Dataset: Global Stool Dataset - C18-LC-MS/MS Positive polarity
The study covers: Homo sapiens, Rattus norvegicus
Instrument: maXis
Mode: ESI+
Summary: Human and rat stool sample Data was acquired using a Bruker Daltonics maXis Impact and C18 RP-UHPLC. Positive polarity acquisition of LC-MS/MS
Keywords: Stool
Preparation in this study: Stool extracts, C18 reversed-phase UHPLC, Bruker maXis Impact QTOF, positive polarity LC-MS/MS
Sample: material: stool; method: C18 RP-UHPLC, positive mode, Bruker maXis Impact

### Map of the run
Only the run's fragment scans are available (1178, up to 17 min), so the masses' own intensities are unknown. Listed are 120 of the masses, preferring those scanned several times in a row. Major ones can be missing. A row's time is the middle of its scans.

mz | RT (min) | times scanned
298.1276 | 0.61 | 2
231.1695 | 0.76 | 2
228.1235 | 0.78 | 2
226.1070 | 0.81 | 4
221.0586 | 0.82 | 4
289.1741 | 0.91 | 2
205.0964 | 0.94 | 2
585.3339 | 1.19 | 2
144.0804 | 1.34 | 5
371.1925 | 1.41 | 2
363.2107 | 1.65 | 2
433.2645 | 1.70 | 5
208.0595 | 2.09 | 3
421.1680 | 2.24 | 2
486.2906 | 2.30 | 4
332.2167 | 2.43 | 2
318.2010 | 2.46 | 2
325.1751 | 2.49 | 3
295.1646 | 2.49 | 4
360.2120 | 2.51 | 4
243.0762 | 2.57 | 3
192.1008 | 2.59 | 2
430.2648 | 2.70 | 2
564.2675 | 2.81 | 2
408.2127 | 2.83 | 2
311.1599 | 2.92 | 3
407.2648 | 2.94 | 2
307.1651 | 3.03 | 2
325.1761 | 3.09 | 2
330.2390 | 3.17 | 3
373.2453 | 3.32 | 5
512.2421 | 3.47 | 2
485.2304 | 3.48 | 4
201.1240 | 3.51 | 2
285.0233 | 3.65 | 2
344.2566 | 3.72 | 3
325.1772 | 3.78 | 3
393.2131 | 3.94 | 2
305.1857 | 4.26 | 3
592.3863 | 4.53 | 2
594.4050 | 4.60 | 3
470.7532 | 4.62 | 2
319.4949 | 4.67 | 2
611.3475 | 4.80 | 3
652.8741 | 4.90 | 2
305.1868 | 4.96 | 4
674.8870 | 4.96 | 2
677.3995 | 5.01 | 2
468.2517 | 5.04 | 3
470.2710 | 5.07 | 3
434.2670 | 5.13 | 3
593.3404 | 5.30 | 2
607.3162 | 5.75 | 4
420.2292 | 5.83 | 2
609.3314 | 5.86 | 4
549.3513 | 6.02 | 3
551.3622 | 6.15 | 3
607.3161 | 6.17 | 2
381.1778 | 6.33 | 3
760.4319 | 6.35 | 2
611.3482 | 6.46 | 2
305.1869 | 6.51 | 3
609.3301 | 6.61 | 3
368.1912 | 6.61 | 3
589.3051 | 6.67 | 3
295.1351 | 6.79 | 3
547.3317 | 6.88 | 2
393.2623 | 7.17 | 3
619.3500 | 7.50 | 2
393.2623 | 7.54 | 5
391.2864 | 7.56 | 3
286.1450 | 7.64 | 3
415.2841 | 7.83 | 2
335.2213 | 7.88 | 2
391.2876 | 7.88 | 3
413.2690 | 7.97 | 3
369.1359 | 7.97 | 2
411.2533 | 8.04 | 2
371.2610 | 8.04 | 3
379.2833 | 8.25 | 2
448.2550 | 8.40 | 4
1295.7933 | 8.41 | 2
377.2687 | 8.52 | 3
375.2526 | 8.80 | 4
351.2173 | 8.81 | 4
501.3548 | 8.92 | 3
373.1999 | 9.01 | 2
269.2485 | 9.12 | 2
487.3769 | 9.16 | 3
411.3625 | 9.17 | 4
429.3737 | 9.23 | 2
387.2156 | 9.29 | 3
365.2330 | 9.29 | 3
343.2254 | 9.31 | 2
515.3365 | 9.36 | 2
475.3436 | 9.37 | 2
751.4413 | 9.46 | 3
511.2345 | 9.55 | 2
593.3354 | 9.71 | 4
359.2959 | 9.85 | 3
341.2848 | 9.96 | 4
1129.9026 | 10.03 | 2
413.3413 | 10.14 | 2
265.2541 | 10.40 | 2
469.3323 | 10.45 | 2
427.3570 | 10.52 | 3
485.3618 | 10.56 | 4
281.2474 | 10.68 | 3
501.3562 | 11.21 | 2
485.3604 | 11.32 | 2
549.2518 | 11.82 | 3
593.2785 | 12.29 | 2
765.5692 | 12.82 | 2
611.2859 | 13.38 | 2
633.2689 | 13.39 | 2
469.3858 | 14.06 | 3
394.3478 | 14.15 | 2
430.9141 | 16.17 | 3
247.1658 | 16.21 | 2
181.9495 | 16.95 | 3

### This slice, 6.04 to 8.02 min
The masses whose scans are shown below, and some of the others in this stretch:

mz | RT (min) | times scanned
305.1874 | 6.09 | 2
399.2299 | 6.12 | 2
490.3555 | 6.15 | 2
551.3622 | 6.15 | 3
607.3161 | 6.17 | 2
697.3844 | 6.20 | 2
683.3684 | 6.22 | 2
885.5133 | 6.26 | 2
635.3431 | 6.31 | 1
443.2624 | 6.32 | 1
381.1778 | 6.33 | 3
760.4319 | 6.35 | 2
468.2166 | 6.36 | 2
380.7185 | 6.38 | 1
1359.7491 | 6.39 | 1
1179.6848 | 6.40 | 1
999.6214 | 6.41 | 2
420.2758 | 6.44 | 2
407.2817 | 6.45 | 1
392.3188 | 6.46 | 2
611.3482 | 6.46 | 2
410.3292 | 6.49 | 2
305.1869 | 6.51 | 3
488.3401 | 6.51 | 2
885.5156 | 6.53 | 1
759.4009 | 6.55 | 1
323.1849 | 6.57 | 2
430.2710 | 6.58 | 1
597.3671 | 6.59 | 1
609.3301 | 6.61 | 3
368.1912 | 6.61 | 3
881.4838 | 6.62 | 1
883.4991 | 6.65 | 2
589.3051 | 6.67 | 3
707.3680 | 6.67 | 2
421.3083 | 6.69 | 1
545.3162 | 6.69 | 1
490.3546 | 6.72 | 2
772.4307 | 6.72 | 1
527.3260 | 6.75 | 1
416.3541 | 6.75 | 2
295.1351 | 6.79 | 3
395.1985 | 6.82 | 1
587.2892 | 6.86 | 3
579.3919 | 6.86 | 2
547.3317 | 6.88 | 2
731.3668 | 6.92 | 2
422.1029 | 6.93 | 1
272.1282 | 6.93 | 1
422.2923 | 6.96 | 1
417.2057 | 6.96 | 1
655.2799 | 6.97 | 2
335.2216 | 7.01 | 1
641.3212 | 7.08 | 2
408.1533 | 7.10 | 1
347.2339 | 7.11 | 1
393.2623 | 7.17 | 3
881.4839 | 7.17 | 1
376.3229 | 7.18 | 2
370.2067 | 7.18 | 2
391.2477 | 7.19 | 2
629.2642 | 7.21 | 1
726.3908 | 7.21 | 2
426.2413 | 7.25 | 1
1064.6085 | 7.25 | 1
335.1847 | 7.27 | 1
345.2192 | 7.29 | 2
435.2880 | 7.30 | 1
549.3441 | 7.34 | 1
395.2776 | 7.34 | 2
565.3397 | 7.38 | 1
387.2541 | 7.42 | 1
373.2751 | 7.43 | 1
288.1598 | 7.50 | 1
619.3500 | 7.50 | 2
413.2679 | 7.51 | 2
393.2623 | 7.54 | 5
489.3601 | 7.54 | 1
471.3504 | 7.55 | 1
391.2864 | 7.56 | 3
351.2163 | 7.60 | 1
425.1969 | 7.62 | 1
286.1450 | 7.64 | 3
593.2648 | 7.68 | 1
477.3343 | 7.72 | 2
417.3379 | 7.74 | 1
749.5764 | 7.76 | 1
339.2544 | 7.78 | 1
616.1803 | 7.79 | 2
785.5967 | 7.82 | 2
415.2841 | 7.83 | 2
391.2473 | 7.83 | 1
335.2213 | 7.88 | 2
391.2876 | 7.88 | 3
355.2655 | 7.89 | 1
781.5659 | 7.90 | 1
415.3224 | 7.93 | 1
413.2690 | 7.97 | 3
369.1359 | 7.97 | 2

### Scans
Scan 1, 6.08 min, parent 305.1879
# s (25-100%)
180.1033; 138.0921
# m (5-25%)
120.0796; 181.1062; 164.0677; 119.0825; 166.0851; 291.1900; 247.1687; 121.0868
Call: Formula candidates: C17H25N2O3+ 0.32. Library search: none.

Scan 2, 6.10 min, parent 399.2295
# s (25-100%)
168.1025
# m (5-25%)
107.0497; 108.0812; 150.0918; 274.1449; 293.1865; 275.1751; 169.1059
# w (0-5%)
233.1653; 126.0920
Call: C23H31N2O4+; most likely C23H30N2O4 as [M+H]+. No structure assigned.
Annotated peaks: 107.0497 C7H7O+ | 108.0812 C7H10N+ | 126.0920 C7H12NO+ | 150.0918 C9H12NO+ | 168.1025 C9H14NO2+ | 233.1653 C14H21N2O+ | 274.1449 C16H20NO3+ | 275.1751 C16H23N2O2+ | 293.1865 C16H25N2O3+

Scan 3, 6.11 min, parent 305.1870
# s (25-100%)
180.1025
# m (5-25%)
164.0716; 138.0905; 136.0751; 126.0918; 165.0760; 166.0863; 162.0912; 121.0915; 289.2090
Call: Formula candidates: C17H25N2O3+ 0.46. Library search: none.

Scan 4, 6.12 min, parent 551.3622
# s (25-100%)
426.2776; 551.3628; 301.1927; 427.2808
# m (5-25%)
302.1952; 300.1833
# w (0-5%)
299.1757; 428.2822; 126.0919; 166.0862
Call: Best ion formula, uncertain: C32H47N4O4+.
Annotated peaks: 299.1757 C18H23N2O2+ | 551.3628 C32H47N4O4+ (precursor)

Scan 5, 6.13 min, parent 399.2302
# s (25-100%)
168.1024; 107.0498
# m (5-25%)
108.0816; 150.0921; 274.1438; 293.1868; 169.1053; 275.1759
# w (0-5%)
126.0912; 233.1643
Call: C23H31N2O4+; most likely C23H30N2O4 as [M+H]+. No structure assigned.
Annotated peaks: 107.0498 C7H7O+ | 108.0816 C7H10N+ | 126.0912 C7H12NO+ | 150.0921 C9H12NO+ | 168.1024 C9H14NO2+ | 274.1438 C16H20NO3+ | 275.1759 C16H23N2O2+ | 293.1868 C16H25N2O3+

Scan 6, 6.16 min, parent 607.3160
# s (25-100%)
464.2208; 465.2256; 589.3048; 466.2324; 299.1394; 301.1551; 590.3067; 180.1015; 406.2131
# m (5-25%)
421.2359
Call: C33H43N4O7+; most likely C33H42N4O7 as [M+H]+. No structure assigned. A better scan would help confirm this.
Annotated peaks: 180.1015 C10H14NO2+ | 299.1394 C17H19N2O3+ | 301.1551 C17H21N2O3+ | 406.2131 C24H28N3O3+ | 465.2256 C28H33O6+ | 466.2324 C26H32N3O5+ | 589.3048 C33H41N4O6+ loss of H2O

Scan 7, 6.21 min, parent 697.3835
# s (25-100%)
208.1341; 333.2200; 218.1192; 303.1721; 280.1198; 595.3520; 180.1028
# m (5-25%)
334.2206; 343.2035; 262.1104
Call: Formula: undetermined. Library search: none.

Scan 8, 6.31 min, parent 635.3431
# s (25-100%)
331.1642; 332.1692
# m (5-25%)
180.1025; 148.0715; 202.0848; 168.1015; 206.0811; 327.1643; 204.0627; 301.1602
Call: Best ion formula, uncertain: C33H48N4NaO7+. A better scan would help confirm this.
Annotated peaks: 148.0715 C4H10N3O3+ | 180.1025 C10H14NO2+

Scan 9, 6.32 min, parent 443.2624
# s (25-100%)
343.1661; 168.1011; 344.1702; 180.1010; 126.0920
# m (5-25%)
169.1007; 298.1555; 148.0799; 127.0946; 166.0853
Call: Formula: undetermined. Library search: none.

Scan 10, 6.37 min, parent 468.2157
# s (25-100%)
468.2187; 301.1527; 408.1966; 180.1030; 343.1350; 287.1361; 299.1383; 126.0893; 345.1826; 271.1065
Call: Best ion formula, uncertain: C25H30N3O6+. A better scan would help confirm this.
Annotated peaks: 180.1030 C10H14NO2+ | 271.1065 C15H15N2O3+ | 299.1383 C17H19N2O3+ | 301.1527 C17H21N2O3+ | 343.1350 C23H19O3+ | 468.2187 C25H30N3O6+ (precursor)

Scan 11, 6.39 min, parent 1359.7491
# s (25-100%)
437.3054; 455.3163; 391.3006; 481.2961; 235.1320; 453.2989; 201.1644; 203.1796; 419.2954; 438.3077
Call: Likely Coreanoside F1, CC1CCC2(C(=O)OC3OC(CO)C(O)C(O)C3O)CCC3(C)C(=CCC4C5(C)CC(O)C(O)C(C)(C(=O)OC6C(O)CC7(C)C(CCC8(C)C7CC=C7C9C(C(=O)OC%10OC(CO)C(O)C(O)C%10O)(CCC(C)C9(C)O)CCC78C)C6(CO)C(=O)O)C5CCC43C)C2C1(C)O or a close isomer (C72H110O24, [M+H]+).
Candidates for C72H110O24 [M+H]+, with the chance of each: 31% Coreanoside F1, CC1CCC2(C(=O)OC3OC(CO)C(O)C(O)C3O)CCC3(C)C(=CCC4C5(C)CC(O)C(O)C(C)(C(=O)OC6C(O)CC7(C)C(CCC8(C)C7CC=C7C9C(C(=O)OC%10OC(CO)C(O)C(O)C%10O)(CCC(C)C9(C)O)CCC78C)C6(CO)C(=O)O)C5CCC43C)C2C1(C)O | 7% CC1(C)CCC2(C(=O)OC3OC(CO)C(O)C(O)C3O)CCC3(C)C(=CCC4C5(C)CC(O)C(O)C(C)(C(=O)OC6C(O)CC7(C)C(CCC8(C)C7CC=C7C9C(O)C(C)(C)CCC9(C(=O)OC9OC(CO)C(O)C(O)C9O)CCC78C)C6(CO)C(=O)O)C5CCC43C)C2C1O | 62% not listed
Annotated peaks: 201.1644 C15H21+ | 203.1796 C15H23+ | 235.1320 C14H19O3+ | 391.3006 C28H39O+ | 419.2954 C29H39O2+ | 437.3054 C29H41O3+ | 453.2989 C29H41O4+ | 455.3163 C29H43O4+

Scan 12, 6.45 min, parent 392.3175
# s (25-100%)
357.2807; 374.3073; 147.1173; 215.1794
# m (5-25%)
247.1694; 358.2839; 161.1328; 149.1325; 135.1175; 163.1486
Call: The ion is C24H42NO3+. Class: Steroids and steroid derivatives.
Annotated peaks: 135.1175 C10H15+ | 147.1173 C11H15+ | 149.1325 C11H17+ | 161.1328 C12H17+ | 163.1486 C12H19+ | 215.1794 C16H23+ | 247.1694 C16H23O2+ | 357.2807 C24H37O2+ loss of H2O + NH3 | 374.3073 C24H40NO2+ loss of H2O

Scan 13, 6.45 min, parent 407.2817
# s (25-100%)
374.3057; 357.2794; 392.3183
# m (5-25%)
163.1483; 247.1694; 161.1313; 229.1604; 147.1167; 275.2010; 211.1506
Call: C24H39O5+; most likely C24H38O5 as [M+H]+. No structure assigned.

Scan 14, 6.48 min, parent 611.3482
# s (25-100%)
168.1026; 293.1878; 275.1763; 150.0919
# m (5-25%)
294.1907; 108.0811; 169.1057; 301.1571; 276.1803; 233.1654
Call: Best ion formula, uncertain: C33H47N4O7+.
Annotated peaks: 108.0811 C7H10N+ | 150.0919 C9H12NO+ | 168.1026 C9H14NO2+ | 233.1654 C14H21N2O+ | 275.1763 C16H23N2O2+

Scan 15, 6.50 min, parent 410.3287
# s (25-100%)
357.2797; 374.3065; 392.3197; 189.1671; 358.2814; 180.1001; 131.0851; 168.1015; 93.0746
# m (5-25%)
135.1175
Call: Best ion formula, uncertain: C24H44NO4+.

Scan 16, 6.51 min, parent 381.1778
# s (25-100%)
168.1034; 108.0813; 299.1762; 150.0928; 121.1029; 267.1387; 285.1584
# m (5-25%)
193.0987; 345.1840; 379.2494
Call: Small ions: 121.1029 C9H13+, 108.0813 C7H10N+. Formula: undetermined. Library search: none.

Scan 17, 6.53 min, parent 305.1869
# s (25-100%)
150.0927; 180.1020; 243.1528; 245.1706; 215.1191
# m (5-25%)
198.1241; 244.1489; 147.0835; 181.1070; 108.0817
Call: C17H25N2O3+; most likely C17H24N2O3 as [M+H]+. No structure assigned. A better scan would help confirm this.
Annotated peaks: 108.0817 C7H10N+ | 150.0927 C9H12NO+ | 180.1020 C10H14NO2+ | 215.1191 C13H15N2O+ loss of C4H10O2

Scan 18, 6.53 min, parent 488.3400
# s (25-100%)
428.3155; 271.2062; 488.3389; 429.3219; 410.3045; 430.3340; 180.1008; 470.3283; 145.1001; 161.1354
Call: Best ion formula, uncertain: C29H46NO5+.
Annotated peaks: 145.1001 C11H13+ | 180.1008 C10H14NO2+ | 271.2062 C19H27O+ | 410.3045 C27H40NO2+ loss of C2H6O3 | 428.3155 C27H42NO3+ loss of C2H4O2 | 430.3340 C27H44NO3+ loss of C2H2O2 | 470.3283 C29H44NO4+ loss of H2O | 488.3389 C29H46NO5+ (precursor)

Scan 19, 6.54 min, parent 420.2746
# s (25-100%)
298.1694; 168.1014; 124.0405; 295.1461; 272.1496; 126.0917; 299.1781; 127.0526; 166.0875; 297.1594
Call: Best ion formula, uncertain: C24H38NO5+. A better scan would help confirm this.

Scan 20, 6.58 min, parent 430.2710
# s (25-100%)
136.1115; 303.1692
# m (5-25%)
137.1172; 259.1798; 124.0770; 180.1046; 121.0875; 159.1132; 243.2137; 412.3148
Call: Formula: undetermined. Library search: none.

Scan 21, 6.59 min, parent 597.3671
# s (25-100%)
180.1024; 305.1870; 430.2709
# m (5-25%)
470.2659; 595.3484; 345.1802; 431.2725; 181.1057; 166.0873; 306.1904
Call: [M+H]+ of C33H48N4O6; best candidate, uncertain: Stercobilinogen, CCC1C(=O)NC(Cc2[nH]c(Cc3[nH]c(CC4NC(=O)C(C)C4CC)c(C)c3CCC(=O)O)c(CCC(=O)O)c2C)C1C. Class: Tetrapyrroles and derivatives. A better scan would help confirm this.
Candidates for C33H48N4O6 [M+H]+, with the chance of each: 54% Stercobilinogen, CCC1C(=O)NC(Cc2[nH]c(Cc3[nH]c(CC4NC(=O)C(C)C4CC)c(C)c3CCC(=O)O)c(CCC(=O)O)c2C)C1C | 46% not listed
Annotated peaks: 166.0873 C9H12NO2+ | 180.1024 C10H14NO2+

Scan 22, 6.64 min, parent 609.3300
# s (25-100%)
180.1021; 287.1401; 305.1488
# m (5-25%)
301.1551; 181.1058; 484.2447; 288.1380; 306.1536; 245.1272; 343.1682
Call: C33H45N4O7+; most likely C33H44N4O7 as [M+H]+. No structure assigned.
Annotated peaks: 180.1021 C10H14NO2+ | 288.1380 C20H18NO+ | 301.1551 C17H21N2O3+

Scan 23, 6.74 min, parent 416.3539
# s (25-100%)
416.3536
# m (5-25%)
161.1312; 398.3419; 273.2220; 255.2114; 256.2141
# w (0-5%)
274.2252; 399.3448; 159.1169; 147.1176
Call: C27H45NO2, [M+H]+: Tomatidine or an isomer (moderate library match). CC1CCC2(NC1)OC1CC3C4CCC5CC(O)CCC5(C)C4CCC3(C)C1C2C.
Annotated peaks: 147.1176 C11H15+ | 159.1169 C12H15+ | 161.1312 C12H17+ | 255.2114 C19H27+ | 273.2220 C19H29O+ | 398.3419 C27H44NO+ loss of H2O | 416.3536 C27H46NO2+ (precursor)

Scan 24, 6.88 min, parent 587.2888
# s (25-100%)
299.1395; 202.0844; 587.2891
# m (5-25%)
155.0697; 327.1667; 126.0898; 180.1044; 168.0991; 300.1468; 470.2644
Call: C33H39N4O6+; most likely C33H38N4O6 as [M+H]+. No structure assigned. A better scan would help confirm this.
Candidates for C33H38N4O6 [M+H]+, with the chance of each: 15% CC=C1C(=Cc2[nH]c(C=c3[nH]c(=CC4=NC(=O)C(CC)=C4C)c(C)c3CCC(=O)O)c(CCC(=O)O)c2C)N=C(O)C1C | 4% C=CC1=C(C)C(Cc2[nH]c(C=c3[nH]c(=CC4=NC(=O)C(C)C4=CC)c(C)c3CCC(=O)O)c(CCC(=O)O)c2C)NC1=O | 3% C=Cc1c(CC2=NC(=O)C(CCC(=O)O)=C2C)[nH]c(Cc2[nH]c(CC3=NC(=O)C(CCC(=O)O)=C3C)c(C)c2CC)c1C | 78% not listed
Annotated peaks: 155.0697 C8H11O3+ | 168.0991 C4H14N3O4+ | 299.1395 C17H19N2O3+ | 327.1667 C14H23N4O5+ | 587.2891 C33H39N4O6+ (precursor)

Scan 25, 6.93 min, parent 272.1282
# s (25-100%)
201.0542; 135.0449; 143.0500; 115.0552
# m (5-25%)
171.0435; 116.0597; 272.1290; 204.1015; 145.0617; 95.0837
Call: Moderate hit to Piperyline, O=C(C=CC=Cc1ccc2c(c1)OCO2)N1CCCC1; C16H17NO3 as [M+H]+. The formula is firmer than the structure.
Annotated peaks: 115.0552 C9H7+ | 135.0449 C8H7O2+ | 143.0500 C10H7O+ | 171.0435 C11H7O2+ | 201.0542 C12H9O3+ loss of C4H9N | 272.1290 C16H18NO3+ (precursor)

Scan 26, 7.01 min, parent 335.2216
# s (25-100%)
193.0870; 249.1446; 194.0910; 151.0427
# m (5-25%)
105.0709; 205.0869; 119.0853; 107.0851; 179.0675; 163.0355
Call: Best ion formula, uncertain: C20H31O4+. Much of the strong signal is not assigned to this ion.

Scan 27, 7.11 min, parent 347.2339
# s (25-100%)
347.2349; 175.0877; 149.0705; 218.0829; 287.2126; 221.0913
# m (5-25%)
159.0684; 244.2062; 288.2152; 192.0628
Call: C20H31N2O3+; most likely C20H30N2O3 as [M+H]+. No structure assigned.
Annotated peaks: 149.0705 C8H9N2O+ | 175.0877 C10H11N2O+ | 218.0829 C12H12NO3+ | 221.0913 C11H13N2O3+ | 244.2062 C17H26N+ | 287.2126 C18H27N2O+ loss of C2H4O2 | 347.2349 C20H31N2O3+ (precursor)

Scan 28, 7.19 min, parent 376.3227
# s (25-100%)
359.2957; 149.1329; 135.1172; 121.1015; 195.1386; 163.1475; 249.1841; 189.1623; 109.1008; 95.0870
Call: The ion is C24H42NO2+. Class: Steroids and steroid derivatives. A better scan would help confirm this.
Annotated peaks: 95.0870 C7H11+ | 109.1008 C8H13+ | 121.1015 C9H13+ | 135.1172 C10H15+ | 149.1329 C11H17+ | 163.1475 C12H19+ | 189.1623 C14H21+ | 195.1386 C12H19O2+ | 249.1841 C16H25O2+ | 359.2957 C24H39O2+ loss of NH3

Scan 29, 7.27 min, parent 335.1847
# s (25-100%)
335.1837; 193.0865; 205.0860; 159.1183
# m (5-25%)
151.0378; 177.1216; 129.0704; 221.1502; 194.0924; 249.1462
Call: Small ions: 129.0704 C10H9+. Formula: undetermined. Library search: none.

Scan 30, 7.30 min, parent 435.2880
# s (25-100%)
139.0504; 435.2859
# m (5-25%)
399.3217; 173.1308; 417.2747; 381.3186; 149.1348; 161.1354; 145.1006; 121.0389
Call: The ion is C27H40NaO3+. This ion alone may not settle the call.
Annotated peaks: 417.2747 C27H38NaO2+ loss of H2O | 435.2859 C27H40NaO3+ (precursor)

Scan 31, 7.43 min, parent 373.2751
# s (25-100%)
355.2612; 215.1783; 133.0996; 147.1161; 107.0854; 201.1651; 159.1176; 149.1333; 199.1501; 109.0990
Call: The ion is C24H37O3+.
Annotated peaks: 107.0854 C8H11+ | 133.0996 C10H13+ | 147.1161 C11H15+ | 149.1333 C11H17+ | 159.1176 C12H15+ | 199.1501 C15H19+ | 201.1651 C15H21+ | 215.1783 C16H23+ | 355.2612 C24H35O2+ loss of H2O

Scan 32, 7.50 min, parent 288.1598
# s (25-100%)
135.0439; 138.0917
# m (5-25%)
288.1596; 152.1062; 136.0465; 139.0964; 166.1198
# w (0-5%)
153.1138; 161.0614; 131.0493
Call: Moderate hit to Piperanine, O=C(C=CCCc1ccc2c(c1)OCO2)N1CCCCC1; C17H21NO3 as [M+H]+. The formula is firmer than the structure.
Annotated peaks: 131.0493 C9H7O+ | 135.0439 C8H7O2+ | 138.0917 C8H12NO+ | 152.1062 C9H14NO+ | 161.0614 C10H9O2+ | 288.1596 C17H22NO3+ (precursor)

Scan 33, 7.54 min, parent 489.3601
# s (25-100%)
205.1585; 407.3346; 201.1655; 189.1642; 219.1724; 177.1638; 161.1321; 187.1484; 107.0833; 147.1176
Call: Likely euscaphic acid, CC1CCC2(C(=O)O)CCC3(C)C(=CCC4C5(C)CC(O)C(O)C(C)(C)C5CCC43C)C2C1(C)O or a close isomer (C30H48O5, [M+H]+).
Candidates for C30H48O5 [M+H]+, with the chance of each: 34% euscaphic acid, CC1CCC2(C(=O)O)CCC3(C)C(=CCC4C5(C)CC(O)C(O)C(C)(C)C5CCC43C)C2C1(C)O | 7% arjunic acid, CC1(C)CCC2(C(=O)O)CCC3(C)C(=CCC4C5(C)CC(O)C(O)C(C)(C)C5CCC43C)C2C1O | 4% CC(C(=O)O)C1(O)CCC2C3=CCC4C5(C)CC(O)C(O)C(C)(C)C5CCC4(C)C3(C)CCC21C | 4% CC1(C)CCC2(C(=O)O)CCC3(C)C(=CCC4C5(C)CC(O)C(O)C(C)(C)C5CCC43C)C2(O)C1 | 51% not listed
Annotated peaks: 147.1176 C11H15+ | 161.1321 C12H17+ | 177.1638 C13H21+ | 187.1484 C14H19+ | 189.1642 C14H21+ | 201.1655 C15H21+ | 205.1585 C14H21O+ | 219.1724 C15H23O+ | 407.3346 C29H43O+

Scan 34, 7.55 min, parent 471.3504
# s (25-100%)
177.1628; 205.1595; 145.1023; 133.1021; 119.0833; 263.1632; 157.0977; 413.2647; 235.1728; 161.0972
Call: The ion is C30H47O4+.
Annotated peaks: 133.1021 C10H13+ | 145.1023 C11H13+ | 161.0972 C11H13O+ | 177.1628 C13H21+ | 205.1595 C14H21O+ | 263.1632 C16H23O3+ | 413.2647 C26H37O4+ loss of C4H10

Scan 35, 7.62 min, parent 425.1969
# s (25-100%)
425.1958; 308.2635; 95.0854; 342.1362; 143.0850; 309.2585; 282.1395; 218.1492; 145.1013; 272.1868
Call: Formula: undetermined. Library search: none.

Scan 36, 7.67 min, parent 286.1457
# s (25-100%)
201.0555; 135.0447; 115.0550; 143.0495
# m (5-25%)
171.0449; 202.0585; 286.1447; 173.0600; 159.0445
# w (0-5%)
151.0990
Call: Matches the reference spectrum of Piperine. Formula C17H19NO3, ion [M+H]+, structure O=C(C=CC=Cc1ccc2c(c1)OCO2)N1CCCCC1. Isomers are not excluded.
Annotated peaks: 115.0550 C9H7+ | 135.0447 C8H7O2+ | 143.0495 C10H7O+ | 159.0445 C10H7O2+ | 171.0449 C11H7O2+ | 173.0600 C11H9O2+ | 201.0555 C12H9O3+ loss of C5H11N | 286.1447 C17H20NO3+ (precursor)

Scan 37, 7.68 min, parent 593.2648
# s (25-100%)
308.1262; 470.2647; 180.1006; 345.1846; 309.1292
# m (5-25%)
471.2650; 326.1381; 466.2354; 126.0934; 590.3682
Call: Appears at about the same time as scan 36, and together they fit one molecule, C17H19NO3, as [M+H]+ there and [2M+Na]+ here. So this ion is probably C34H38N2NaO6+.

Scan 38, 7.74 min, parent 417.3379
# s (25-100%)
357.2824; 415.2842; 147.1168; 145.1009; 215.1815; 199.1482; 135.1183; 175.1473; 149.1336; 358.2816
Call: The ion is C27H45O3+.
Candidates for C27H46O4 [M+H-H2O]+, with the chance of each: 6% 7beta-isopropylchenodeoxycholic acid, CC(CCC(=O)O)C1CCC2C3C(CCC12C)C1(C)CCC(O)CC1CC3(O)C(C)C | 5% CC(C)OC1CC2CC(O)CCC2(C)C2CCC3(C)C(C(C)CCC(=O)O)CCC3C12 | 4% CC(C)OC1CCC2(C)C(C1)CC(O)C1C2CCC2(C)C(C(C)CCC(=O)O)CCC12 | 85% not listed
Annotated peaks: 135.1183 C10H15+ | 145.1009 C11H13+ | 147.1168 C11H15+ | 149.1336 C11H17+ | 175.1473 C13H19+ | 199.1482 C15H19+ | 215.1815 C16H23+ | 357.2824 C24H37O2+ loss of C3H8O

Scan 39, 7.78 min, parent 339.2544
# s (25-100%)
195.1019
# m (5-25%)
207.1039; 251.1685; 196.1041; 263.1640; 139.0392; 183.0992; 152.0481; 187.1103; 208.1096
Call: Best ion formula, uncertain: C18H36NaO4+. This ion alone may not settle the call. Much of the strong signal is not assigned to this ion.

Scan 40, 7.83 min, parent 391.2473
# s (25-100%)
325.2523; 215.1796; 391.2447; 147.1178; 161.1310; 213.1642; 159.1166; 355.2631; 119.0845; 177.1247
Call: Formula: undetermined. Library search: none.

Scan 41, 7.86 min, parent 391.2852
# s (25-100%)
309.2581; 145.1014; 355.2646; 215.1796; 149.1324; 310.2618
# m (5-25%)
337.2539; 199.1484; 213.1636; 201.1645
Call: Putatively 12-Ketolithocholic acid (C24H38O4, [M+H]+): CC(CCC(=O)O)C1CCC2C3CCC4CC(O)CCC4(C)C3CC(=O)C12C Isomers are not excluded.
Annotated peaks: 145.1014 C11H13+ | 149.1324 C11H17+ | 199.1484 C15H19+ | 201.1645 C15H21+ | 213.1636 C16H21+ | 215.1796 C16H23+ | 309.2581 C23H33+ | 337.2539 C24H33O+ loss of 3 H2O | 355.2646 C24H35O2+ loss of 2 H2O

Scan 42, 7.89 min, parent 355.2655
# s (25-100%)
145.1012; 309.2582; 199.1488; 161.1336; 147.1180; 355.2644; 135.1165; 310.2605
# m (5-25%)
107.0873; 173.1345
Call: Comes out with scan 41, and the two masses fit one molecule, C24H38O4, as [M+H]+ there and [M+H-2H2O]+ here. So this ion is probably C24H35O2+.
Annotated peaks: 107.0873 C8H11+ | 135.1165 C10H15+ | 145.1012 C11H13+ | 147.1180 C11H15+ | 161.1336 C12H17+ | 199.1488 C15H19+ | 309.2582 C23H33+ loss of CH2O2 | 355.2644 C24H35O2+ (precursor)

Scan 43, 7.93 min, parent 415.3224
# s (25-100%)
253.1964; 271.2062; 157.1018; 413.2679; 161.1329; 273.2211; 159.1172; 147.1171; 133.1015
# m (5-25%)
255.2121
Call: Formula C27H42O3, ion [M+H]+. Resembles diosgenin (C1=C2CC(O)CCC2(C)C2CCC3(C)C(CC4OC5(CCC(C)CO5)C(C)C43)C2C1) but not peak for peak; possibly an isomer.
Annotated peaks: 133.1015 C10H13+ | 147.1171 C11H15+ | 157.1018 C12H13+ | 159.1172 C12H15+ | 161.1329 C12H17+ | 253.1964 C19H25+ | 271.2062 C19H27O+

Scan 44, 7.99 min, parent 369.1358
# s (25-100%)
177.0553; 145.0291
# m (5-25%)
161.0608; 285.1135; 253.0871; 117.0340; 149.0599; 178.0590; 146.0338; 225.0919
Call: Neutral formula C21H20O6 ([M+H]+); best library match curcumin, SMILES COc1cc(C=CC(=O)CC(=O)C=Cc2ccc(O)c(OC)c2)ccc1O. Ambiguous: COc1cc(C=CC(=O)C=C(O)C=Cc2ccc(O)c(OC)c2)ccc1O fits too.
Annotated peaks: 117.0340 C8H5O+ | 145.0291 C9H5O2+ | 149.0599 C9H9O2+ | 161.0608 C10H9O2+ | 177.0553 C10H9O3+ | 225.0919 C15H13O2+ | 253.0871 C16H13O3+ | 285.1135 C17H17O4+ loss of C4H4O2

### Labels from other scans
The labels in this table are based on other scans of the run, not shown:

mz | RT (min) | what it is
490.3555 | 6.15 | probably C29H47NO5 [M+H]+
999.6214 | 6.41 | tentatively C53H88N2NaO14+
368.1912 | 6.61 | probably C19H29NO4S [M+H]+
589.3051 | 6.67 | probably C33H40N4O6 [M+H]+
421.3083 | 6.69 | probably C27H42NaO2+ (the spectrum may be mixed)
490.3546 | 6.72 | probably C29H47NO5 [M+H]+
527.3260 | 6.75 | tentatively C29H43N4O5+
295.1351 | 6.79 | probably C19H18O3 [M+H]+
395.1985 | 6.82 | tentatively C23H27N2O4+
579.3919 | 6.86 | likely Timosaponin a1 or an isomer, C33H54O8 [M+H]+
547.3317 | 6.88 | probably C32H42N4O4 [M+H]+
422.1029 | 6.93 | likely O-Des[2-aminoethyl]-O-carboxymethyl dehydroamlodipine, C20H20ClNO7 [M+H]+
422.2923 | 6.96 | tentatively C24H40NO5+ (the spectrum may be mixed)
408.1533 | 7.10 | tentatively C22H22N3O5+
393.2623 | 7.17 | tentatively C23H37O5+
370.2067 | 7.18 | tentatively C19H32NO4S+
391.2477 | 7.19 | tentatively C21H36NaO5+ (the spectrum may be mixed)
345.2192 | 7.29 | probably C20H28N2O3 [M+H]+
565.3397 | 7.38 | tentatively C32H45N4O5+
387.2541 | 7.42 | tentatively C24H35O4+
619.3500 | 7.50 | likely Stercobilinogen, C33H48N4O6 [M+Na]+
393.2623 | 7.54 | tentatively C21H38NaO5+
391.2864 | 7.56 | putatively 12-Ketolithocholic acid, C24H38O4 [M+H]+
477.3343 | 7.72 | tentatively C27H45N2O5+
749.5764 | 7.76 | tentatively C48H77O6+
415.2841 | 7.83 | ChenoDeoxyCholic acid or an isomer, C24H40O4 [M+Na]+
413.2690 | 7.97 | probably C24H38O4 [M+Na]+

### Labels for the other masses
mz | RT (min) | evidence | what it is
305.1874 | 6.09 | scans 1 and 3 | unknown
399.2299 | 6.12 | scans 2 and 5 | probably C23H30N2O4 [M+H]+
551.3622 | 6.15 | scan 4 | tentatively C32H47N4O4+
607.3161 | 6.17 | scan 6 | probably C33H42N4O7 [M+H]+
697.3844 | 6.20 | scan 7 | unknown
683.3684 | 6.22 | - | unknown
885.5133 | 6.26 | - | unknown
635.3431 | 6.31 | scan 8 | tentatively C33H48N4NaO7+
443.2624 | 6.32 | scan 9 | unknown
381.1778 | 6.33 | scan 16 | unknown
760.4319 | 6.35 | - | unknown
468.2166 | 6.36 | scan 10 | tentatively C25H30N3O6+
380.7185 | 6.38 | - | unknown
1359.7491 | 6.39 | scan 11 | likely Coreanoside F1 or an isomer, C72H110O24 [M+H]+
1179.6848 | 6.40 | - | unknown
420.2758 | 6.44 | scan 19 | tentatively C24H38NO5+
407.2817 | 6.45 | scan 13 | probably C24H38O5 [M+H]+
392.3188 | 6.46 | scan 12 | C24H42NO3+
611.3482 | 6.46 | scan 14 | tentatively C33H47N4O7+
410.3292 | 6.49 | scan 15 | tentatively C24H44NO4+
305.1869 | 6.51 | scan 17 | probably C17H24N2O3 [M+H]+
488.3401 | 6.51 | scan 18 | tentatively C29H46NO5+
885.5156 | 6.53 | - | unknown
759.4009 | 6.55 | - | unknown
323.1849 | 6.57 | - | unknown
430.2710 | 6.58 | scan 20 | unknown
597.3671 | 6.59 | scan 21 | tentatively Stercobilinogen, C33H48N4O6 [M+H]+
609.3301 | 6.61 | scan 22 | probably C33H44N4O7 [M+H]+
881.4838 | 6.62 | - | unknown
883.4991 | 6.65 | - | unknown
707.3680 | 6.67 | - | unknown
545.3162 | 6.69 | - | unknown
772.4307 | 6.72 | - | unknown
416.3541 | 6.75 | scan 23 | tentatively Tomatidine or an isomer, C27H45NO2 [M+H]+
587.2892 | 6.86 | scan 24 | probably C33H38N4O6 [M+H]+
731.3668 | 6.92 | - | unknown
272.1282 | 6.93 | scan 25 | tentatively Piperyline or an isomer, C16H17NO3 [M+H]+
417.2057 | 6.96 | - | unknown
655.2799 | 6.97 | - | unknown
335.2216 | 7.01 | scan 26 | tentatively C20H31O4+ (the spectrum may be mixed)
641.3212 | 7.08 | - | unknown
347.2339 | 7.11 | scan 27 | probably C20H30N2O3 [M+H]+
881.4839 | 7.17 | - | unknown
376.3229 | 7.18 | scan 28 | probably C24H42NO2+
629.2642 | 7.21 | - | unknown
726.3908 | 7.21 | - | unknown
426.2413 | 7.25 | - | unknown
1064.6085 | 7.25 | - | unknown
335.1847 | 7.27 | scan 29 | unknown
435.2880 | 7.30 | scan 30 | probably C27H40NaO3+
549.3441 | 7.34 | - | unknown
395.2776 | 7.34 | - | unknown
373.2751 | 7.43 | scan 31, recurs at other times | C24H37O3+ (perhaps background, or a peak's tail)
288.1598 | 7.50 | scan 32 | tentatively Piperanine or an isomer, C17H21NO3 [M+H]+
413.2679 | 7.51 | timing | probably [M+Na]+ of the molecule that gives 391.2864 (putatively 12-Ketolithocholic acid)
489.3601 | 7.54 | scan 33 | likely euscaphic acid or an isomer, C30H48O5 [M+H]+
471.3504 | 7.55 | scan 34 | C30H47O4+
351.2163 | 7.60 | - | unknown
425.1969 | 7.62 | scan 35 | unknown
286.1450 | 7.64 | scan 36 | putatively Piperine, C17H19NO3 [M+H]+
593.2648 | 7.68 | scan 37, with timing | probably [2M+Na]+ of the molecule that gives 286.1450 (putatively Piperine)
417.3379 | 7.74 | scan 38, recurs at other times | C27H45O3+ (perhaps background, or a peak's tail)
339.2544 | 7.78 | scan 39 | tentatively C18H36NaO4+ (the spectrum may be mixed)
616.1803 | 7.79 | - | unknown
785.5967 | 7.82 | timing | probably [2M+H]+ of the molecule that gives 415.2841 (ChenoDeoxyCholic acid or an isomer)
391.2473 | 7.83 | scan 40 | unknown
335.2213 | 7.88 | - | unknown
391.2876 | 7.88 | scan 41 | putatively 12-Ketolithocholic acid, C24H38O4 [M+H]+
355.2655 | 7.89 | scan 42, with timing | probably [M+H-2H2O]+ of the molecule that gives 391.2876 (putatively 12-Ketolithocholic acid)
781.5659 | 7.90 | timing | probably [2M+H]+ of the molecule that gives 391.2876 (putatively 12-Ketolithocholic acid)
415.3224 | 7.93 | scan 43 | tentatively diosgenin or an isomer, C27H42O3 [M+H]+
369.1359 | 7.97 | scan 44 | putatively curcumin or an isomer, C21H20O6 [M+H]+

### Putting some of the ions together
- At 7.56 min, 2 masses probably come from one molecule, putatively 12-Ketolithocholic acid (C24H38O4): 391.2864 [M+H]+ and 413.2679 [M+Na]+.
- At 7.64 min, 2 masses probably come from one molecule, putatively Piperine (C17H19NO3): 286.1450 [M+H]+ and 593.2648 [2M+Na]+.
- At 7.83 min, 2 masses probably come from one molecule, ChenoDeoxyCholic acid or an isomer (C24H40O4): 415.2841 [M+Na]+ and 785.5967 [2M+H]+.
- At 7.88 min, 3 masses probably come from one molecule, putatively 12-Ketolithocholic acid (C24H38O4): 391.2876 [M+H]+, 355.2655 [M+H-2H2O]+ and 781.5659 [2M+H]+.